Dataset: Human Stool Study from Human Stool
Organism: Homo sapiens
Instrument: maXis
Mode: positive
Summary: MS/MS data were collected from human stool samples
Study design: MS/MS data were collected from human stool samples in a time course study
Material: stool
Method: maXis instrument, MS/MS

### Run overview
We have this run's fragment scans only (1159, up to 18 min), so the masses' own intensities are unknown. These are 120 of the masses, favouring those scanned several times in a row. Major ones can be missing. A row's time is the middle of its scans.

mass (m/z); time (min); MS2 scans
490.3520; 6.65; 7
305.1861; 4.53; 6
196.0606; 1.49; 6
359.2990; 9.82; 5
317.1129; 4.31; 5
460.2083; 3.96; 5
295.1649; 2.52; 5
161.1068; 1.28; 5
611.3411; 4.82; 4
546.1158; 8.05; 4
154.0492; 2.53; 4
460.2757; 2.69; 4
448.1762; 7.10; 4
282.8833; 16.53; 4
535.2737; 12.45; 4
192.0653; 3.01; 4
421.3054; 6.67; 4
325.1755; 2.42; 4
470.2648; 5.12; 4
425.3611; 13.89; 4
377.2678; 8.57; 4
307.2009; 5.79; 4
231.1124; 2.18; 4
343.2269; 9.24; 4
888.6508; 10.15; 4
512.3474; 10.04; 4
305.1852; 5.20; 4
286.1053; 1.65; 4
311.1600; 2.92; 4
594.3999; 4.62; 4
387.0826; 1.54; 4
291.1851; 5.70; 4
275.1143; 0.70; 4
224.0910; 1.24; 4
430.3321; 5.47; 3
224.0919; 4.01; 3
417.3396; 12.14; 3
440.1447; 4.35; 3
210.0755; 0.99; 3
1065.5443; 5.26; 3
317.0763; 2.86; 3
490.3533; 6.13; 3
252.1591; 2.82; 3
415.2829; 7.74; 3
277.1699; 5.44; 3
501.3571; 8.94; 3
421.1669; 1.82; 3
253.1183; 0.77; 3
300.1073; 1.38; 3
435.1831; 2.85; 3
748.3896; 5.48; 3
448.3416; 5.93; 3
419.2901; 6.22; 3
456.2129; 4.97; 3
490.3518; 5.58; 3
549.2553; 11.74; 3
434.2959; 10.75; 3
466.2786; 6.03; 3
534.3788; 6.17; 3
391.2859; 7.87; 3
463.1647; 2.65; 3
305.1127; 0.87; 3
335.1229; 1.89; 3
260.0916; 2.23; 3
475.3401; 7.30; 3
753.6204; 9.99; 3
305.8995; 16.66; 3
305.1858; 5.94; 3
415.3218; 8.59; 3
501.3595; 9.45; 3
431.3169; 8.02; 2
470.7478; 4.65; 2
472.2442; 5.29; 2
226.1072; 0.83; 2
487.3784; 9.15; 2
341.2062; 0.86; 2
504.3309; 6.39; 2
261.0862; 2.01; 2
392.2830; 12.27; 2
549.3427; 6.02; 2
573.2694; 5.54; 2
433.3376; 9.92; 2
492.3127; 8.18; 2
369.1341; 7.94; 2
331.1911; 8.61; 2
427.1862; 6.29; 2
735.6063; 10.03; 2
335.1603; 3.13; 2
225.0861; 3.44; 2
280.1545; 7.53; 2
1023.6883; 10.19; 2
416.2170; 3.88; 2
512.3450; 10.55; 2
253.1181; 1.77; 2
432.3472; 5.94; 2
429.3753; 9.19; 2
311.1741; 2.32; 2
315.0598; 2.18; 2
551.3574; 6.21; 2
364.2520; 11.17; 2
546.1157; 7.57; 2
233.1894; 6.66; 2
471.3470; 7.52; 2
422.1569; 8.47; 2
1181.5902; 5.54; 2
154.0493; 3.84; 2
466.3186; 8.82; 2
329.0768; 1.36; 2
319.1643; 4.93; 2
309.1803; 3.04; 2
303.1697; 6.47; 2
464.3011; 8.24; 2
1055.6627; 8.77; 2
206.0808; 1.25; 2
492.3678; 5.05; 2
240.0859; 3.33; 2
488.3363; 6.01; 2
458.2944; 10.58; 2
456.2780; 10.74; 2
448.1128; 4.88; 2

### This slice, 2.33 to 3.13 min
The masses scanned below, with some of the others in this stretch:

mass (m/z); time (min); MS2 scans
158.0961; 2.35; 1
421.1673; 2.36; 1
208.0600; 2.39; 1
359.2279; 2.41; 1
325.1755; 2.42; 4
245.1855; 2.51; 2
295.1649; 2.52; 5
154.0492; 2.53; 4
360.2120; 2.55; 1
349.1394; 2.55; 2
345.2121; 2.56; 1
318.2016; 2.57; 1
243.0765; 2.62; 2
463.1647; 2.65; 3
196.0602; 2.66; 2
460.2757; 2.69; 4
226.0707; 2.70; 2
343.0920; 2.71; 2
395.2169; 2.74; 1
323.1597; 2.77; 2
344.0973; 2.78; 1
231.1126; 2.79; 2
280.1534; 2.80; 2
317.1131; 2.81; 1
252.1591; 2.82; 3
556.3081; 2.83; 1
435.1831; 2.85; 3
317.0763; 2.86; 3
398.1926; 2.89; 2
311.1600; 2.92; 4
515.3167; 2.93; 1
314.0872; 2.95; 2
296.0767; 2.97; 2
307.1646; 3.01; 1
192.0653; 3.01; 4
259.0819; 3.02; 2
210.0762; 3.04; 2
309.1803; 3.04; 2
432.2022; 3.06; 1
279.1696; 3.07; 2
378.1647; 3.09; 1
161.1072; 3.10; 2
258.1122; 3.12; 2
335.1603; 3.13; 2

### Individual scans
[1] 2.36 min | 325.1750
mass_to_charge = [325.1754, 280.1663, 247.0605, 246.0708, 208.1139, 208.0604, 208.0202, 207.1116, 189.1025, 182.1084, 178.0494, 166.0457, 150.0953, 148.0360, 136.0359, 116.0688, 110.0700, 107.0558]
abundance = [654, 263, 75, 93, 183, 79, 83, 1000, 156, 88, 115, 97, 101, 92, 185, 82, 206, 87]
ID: Ion formula probably C16H25N2O5+. A better scan would help confirm this.

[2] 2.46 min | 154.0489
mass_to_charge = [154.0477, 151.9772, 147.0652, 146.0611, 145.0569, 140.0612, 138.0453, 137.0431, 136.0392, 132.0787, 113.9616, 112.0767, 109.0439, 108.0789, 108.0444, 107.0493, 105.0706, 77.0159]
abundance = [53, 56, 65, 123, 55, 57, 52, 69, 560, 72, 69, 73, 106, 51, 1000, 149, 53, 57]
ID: Likely formula C7H7NO3 ([M+H]+, ion C7H8NO3+). A better scan would help confirm this.
Possible structures for C7H7NO3 [M+H]+ (probability): 5-Aminosalicylic acid, Nc1ccc(O)c(C(=O)O)c1 (0.12); O=C1C=CC(CO)=CC1=NO (0.07); 2-Amino-5-hydroxybenzoic acid, Nc1ccc(O)cc1C(=O)O (0.06); 3-Hydroxyanthranilic acid, Nc1c(O)cccc1C(=O)O (0.05); 4-methyl-2-nitrophenol, Cc1ccc(O)c([N+](=O)[O-])c1 (0.04); not listed (0.66)

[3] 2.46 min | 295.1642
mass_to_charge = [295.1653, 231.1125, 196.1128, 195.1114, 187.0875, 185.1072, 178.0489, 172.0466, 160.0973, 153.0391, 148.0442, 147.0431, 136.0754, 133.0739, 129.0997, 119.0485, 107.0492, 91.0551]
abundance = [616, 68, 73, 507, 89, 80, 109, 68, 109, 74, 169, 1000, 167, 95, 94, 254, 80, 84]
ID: Likely formula C15H22N2O4 ([M+H]+, ion C15H23N2O4+). A better scan would help confirm this.

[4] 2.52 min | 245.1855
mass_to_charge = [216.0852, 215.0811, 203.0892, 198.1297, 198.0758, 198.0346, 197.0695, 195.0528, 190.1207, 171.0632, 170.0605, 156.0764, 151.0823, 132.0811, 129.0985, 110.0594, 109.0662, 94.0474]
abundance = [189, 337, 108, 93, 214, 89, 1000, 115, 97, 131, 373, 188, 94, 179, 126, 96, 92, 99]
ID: Not annotated.

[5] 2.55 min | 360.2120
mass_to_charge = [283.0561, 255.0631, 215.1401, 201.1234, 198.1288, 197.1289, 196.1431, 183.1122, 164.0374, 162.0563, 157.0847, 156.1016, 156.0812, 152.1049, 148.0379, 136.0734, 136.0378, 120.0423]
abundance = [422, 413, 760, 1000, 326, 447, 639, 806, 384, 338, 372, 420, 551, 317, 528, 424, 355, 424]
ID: Likely formula C16H29N3O6 ([M+H]+, ion C16H30N3O6+). A better scan would help confirm this.

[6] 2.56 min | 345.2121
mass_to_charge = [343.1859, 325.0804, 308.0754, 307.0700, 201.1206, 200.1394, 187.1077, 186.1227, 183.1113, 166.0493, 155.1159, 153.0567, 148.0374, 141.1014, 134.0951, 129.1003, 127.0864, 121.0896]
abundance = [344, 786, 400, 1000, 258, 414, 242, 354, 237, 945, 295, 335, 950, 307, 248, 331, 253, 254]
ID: Likely formula C15H28N4O5 ([M+H]+, ion C15H29N4O5+). A better scan would help confirm this.

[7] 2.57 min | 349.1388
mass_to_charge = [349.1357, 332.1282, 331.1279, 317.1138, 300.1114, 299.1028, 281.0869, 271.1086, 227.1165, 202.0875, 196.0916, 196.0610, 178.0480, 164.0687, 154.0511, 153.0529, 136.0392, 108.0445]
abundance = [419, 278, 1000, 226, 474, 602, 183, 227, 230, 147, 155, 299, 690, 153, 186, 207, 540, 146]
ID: Fragments: 331.1279 C17H19N2O5+, 299.1028 C16H15N2O4+, 196.0610 C9H10NO4+, 136.0392 C7H6NO2+. Likely formula C17H20N2O6 ([M+H]+, ion C17H21N2O6+).

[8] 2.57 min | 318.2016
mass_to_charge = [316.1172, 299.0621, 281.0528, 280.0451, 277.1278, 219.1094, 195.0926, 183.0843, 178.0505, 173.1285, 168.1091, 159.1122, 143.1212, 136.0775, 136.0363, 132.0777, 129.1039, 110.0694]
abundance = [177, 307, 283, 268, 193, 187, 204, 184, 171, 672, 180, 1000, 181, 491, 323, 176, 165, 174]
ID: Not annotated.

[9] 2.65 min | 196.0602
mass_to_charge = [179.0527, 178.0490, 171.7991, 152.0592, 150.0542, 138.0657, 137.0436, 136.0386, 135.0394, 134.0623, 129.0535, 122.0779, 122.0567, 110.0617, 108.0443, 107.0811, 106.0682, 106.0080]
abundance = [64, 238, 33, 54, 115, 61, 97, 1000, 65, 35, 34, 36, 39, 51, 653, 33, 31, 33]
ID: Assigned product ions: 178.0490 C9H8NO3+, 136.0386 C7H6NO2+, 108.0443 C6H6NO+. [M+H]+ of C9H9NO4, probably N-Acetyl Mesalazine, CC(=O)Nc1ccc(O)c(C(=O)O)c1. Likely class: Benzene and substituted derivatives.
Possible structures for C9H9NO4 [M+H]+ (probability): N-Acetyl Mesalazine, CC(=O)Nc1ccc(O)c(C(=O)O)c1 (0.83); not listed (0.17)

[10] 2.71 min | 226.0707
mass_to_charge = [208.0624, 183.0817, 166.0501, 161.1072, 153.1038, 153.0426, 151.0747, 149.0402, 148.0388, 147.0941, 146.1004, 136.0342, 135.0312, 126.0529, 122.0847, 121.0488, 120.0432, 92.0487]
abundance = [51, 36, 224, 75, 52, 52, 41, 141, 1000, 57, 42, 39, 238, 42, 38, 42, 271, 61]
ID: Assigned product ions: 166.0501 C8H8NO3+, 151.0747 C9H11O2+, 148.0388 C8H6NO2+, 120.0432 C7H6NO+, 92.0487 C6H6N+. Likely formula C10H11NO5 ([M+H]+, ion C10H12NO5+).
Possible structures for C10H11NO5 [M+H]+ (probability): O=C(O)CCNc1cc(C(=O)O)ccc1O (in silico) (0.17); not listed (0.83)

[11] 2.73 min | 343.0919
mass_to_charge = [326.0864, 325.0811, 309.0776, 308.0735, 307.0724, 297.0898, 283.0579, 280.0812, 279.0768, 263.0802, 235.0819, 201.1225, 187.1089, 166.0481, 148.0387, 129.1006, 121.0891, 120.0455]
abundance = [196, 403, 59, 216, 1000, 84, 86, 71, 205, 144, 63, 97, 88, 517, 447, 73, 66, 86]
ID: Likely formula C17H14N2O6 ([M+H]+, ion C17H15N2O6+).

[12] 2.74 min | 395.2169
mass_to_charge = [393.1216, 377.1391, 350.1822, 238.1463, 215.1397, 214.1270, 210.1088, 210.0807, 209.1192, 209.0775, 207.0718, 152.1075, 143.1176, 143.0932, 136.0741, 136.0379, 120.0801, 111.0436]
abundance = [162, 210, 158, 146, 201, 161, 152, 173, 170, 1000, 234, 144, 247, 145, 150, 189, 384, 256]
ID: Small ions: 152.1075 C9H14NO+, 120.0801 C8H10N+.

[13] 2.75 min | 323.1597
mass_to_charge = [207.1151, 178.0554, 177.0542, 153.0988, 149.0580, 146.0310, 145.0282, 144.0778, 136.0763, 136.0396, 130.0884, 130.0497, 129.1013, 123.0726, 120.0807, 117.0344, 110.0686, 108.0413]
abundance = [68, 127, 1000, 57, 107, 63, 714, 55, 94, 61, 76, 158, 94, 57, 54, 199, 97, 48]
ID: Fragments: 177.0542 C10H9O3+, 145.0282 C9H5O2+, 136.0763 C8H10NO+, 130.0497 C5H8NO3+, 129.1013 C6H13N2O+, 117.0344 C8H5O+. Likely formula C16H22N2O5 ([M+H]+, ion C16H23N2O5+).
Possible structures for C16H22N2O5 [M+H]+ (probability): COc1cc(C=CC(=O)NC(CCCCN)C(=O)O)ccc1O (in silico) (0.08); COc1cc(C=CC(=O)O)ccc1OC(=O)C(N)CCCCN (in silico) (0.04); not listed (0.88)

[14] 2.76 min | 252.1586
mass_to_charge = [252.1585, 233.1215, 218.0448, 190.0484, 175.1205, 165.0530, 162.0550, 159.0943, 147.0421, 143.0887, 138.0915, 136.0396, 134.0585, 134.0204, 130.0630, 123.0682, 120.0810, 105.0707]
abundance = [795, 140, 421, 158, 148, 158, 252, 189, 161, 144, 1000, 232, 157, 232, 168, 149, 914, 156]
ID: Ion formula probably C14H22NO3+. A better scan would help confirm this.

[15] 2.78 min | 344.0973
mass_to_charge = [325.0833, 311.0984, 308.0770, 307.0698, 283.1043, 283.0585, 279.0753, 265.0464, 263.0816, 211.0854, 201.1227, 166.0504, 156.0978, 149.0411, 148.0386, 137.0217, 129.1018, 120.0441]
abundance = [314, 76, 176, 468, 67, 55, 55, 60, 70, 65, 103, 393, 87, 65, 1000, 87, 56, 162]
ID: Likely formula C17H14N2O6 ([M+H]+, ion C17H15N2O6+). What was isolated is the M+1 isotope of that ion.

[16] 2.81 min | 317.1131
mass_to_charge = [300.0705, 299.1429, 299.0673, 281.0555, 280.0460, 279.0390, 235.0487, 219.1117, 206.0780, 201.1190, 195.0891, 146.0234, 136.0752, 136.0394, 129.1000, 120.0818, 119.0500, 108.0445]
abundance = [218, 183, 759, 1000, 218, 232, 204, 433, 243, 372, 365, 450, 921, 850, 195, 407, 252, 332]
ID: Small ions: 120.0818 C8H10N+.

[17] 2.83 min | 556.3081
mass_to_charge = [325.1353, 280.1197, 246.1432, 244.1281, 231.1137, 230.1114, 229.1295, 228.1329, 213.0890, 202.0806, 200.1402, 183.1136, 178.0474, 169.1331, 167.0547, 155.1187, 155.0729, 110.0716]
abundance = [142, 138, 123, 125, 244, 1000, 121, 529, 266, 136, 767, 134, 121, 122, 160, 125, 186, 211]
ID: Small ions: 155.1187 C8H15N2O+.

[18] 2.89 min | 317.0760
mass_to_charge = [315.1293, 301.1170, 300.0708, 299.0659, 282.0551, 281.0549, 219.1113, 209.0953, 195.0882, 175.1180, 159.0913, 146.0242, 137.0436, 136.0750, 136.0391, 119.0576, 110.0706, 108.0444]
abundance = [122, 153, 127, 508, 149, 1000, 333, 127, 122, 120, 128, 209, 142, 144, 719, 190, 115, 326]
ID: Assigned product ions: 299.0659 C15H11N2O5+, 281.0549 C15H9N2O4+, 136.0391 C7H6NO2+, 108.0444 C6H6NO+. Likely formula C15H12N2O6 ([M+H]+, ion C15H13N2O6+).

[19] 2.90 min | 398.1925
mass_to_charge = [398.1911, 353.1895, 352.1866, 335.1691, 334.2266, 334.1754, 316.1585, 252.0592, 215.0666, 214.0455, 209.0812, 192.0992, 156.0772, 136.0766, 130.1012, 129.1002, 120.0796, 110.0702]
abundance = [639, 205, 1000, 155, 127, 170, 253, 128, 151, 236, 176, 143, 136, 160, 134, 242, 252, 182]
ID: Precursor loses CH2O2 to 352.1866, CH2O2 + H2O to 334.1754. Small ions: 136.0766 C8H10NO+.

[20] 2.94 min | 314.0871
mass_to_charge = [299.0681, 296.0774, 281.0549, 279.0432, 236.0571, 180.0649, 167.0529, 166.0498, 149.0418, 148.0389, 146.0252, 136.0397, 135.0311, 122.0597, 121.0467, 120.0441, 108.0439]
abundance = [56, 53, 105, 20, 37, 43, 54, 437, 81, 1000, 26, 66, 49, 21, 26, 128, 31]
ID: Likely formula C13H15NO8 ([M+H]+, ion C13H16NO8+).

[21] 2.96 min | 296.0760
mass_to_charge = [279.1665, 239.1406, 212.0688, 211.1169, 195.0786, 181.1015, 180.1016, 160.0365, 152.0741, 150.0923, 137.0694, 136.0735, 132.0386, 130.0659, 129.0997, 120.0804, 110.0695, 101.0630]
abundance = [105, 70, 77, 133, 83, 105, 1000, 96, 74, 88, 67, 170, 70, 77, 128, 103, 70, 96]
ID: Ion formula C13H14NO7+; adduct and structure open. Another ion of the same compound would help confirm this.

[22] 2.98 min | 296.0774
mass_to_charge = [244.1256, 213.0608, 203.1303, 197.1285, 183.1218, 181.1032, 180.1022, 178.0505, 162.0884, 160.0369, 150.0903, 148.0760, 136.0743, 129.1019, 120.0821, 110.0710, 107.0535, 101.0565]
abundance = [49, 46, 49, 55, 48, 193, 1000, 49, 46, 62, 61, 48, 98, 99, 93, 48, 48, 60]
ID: Ion formula C13H14NO7+; adduct and structure open. Another ion of the same compound would help confirm this.

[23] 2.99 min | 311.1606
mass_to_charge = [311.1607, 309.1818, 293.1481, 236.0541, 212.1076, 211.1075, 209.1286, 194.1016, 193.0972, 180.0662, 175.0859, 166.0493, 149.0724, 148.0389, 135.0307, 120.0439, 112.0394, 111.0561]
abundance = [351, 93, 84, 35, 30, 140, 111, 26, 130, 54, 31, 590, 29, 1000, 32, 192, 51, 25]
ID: Peaks explained: 166.0493 C8H8NO3+, 148.0389 C8H6NO2+. Ion formula probably C15H23N2O5+.

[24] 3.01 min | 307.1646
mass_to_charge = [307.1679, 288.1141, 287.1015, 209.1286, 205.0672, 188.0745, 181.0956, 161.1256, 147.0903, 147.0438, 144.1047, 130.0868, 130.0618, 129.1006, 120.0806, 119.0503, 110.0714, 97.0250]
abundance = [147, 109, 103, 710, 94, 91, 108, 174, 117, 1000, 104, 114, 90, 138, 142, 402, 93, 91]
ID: Assigned ions: 209.1286 C11H17N2O2+, 147.0438 C9H7O2+, 120.0806 C8H10N+. Ion formula probably C16H23N2O4+.

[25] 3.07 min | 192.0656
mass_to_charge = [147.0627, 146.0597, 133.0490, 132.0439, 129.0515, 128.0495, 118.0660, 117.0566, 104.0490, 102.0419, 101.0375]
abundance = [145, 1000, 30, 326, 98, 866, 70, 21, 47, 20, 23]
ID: The precursor loses CH2O2 (formic acid (or H2O + CO)) to 146.0597, C2H4O2 (acetic acid) to 132.0439. C10H9NO3, seen as [M+H]+. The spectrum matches (2-oxo-2,3-dihydro-1H-indol-3-yl)acetic acid, O=C(O)CC1C(O)=Nc2ccccc21 (MSI level 2).

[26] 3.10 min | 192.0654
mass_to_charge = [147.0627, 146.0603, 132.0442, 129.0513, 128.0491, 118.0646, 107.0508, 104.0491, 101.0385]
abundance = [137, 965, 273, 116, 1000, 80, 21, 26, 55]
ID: Fragments: 146.0603 C9H8NO+, 132.0442 C8H6NO+, 128.0491 C9H6N+. C10H9NO3, seen as [M+H]+. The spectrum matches (2-oxo-2,3-dihydro-1H-indol-3-yl)acetic acid, c1ccc2c(c1)N=C(O)C2CC(=O)O (MSI level 2).

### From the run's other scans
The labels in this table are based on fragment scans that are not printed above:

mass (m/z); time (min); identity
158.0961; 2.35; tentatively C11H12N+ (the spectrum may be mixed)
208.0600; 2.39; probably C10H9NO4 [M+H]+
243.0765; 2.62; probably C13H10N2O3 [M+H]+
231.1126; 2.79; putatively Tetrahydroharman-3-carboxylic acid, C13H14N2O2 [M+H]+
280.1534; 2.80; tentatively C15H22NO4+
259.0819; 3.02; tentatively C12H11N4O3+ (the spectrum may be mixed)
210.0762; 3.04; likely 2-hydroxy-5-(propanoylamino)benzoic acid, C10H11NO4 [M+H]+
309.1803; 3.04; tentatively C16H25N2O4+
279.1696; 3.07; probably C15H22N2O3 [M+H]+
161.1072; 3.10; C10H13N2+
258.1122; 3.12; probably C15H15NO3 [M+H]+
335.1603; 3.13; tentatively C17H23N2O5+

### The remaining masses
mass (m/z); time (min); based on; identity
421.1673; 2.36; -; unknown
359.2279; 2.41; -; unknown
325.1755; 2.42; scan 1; tentatively C16H25N2O5+
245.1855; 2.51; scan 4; unknown
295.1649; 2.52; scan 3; probably C15H22N2O4 [M+H]+
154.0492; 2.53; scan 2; probably C7H7NO3 [M+H]+
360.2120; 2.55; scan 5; probably C16H29N3O6 [M+H]+
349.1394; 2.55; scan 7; probably C17H20N2O6 [M+H]+
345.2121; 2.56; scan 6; probably C15H28N4O5 [M+H]+
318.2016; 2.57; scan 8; unknown
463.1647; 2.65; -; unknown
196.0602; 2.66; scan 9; likely N-Acetyl Mesalazine, C9H9NO4 [M+H]+
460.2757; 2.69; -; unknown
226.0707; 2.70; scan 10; probably C10H11NO5 [M+H]+
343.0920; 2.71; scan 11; probably C17H14N2O6 [M+H]+
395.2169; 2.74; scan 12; unknown
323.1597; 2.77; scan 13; probably C16H22N2O5 [M+H]+
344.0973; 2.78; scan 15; perhaps an isotope peak of C17H15N2O6+
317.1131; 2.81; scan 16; unknown
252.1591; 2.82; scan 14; tentatively C14H22NO3+
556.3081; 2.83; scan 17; unknown
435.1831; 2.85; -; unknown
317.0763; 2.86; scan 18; probably C15H12N2O6 [M+H]+
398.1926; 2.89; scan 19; unknown
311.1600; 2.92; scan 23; tentatively C15H23N2O5+
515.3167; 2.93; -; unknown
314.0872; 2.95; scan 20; probably C13H15NO8 [M+H]+
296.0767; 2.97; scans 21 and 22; probably C13H14NO7+
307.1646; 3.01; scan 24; tentatively C16H23N2O4+
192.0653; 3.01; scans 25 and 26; putatively (2-oxo-2,3-dihydro-1H-indol-3-yl)acetic acid, C10H9NO3 [M+H]+
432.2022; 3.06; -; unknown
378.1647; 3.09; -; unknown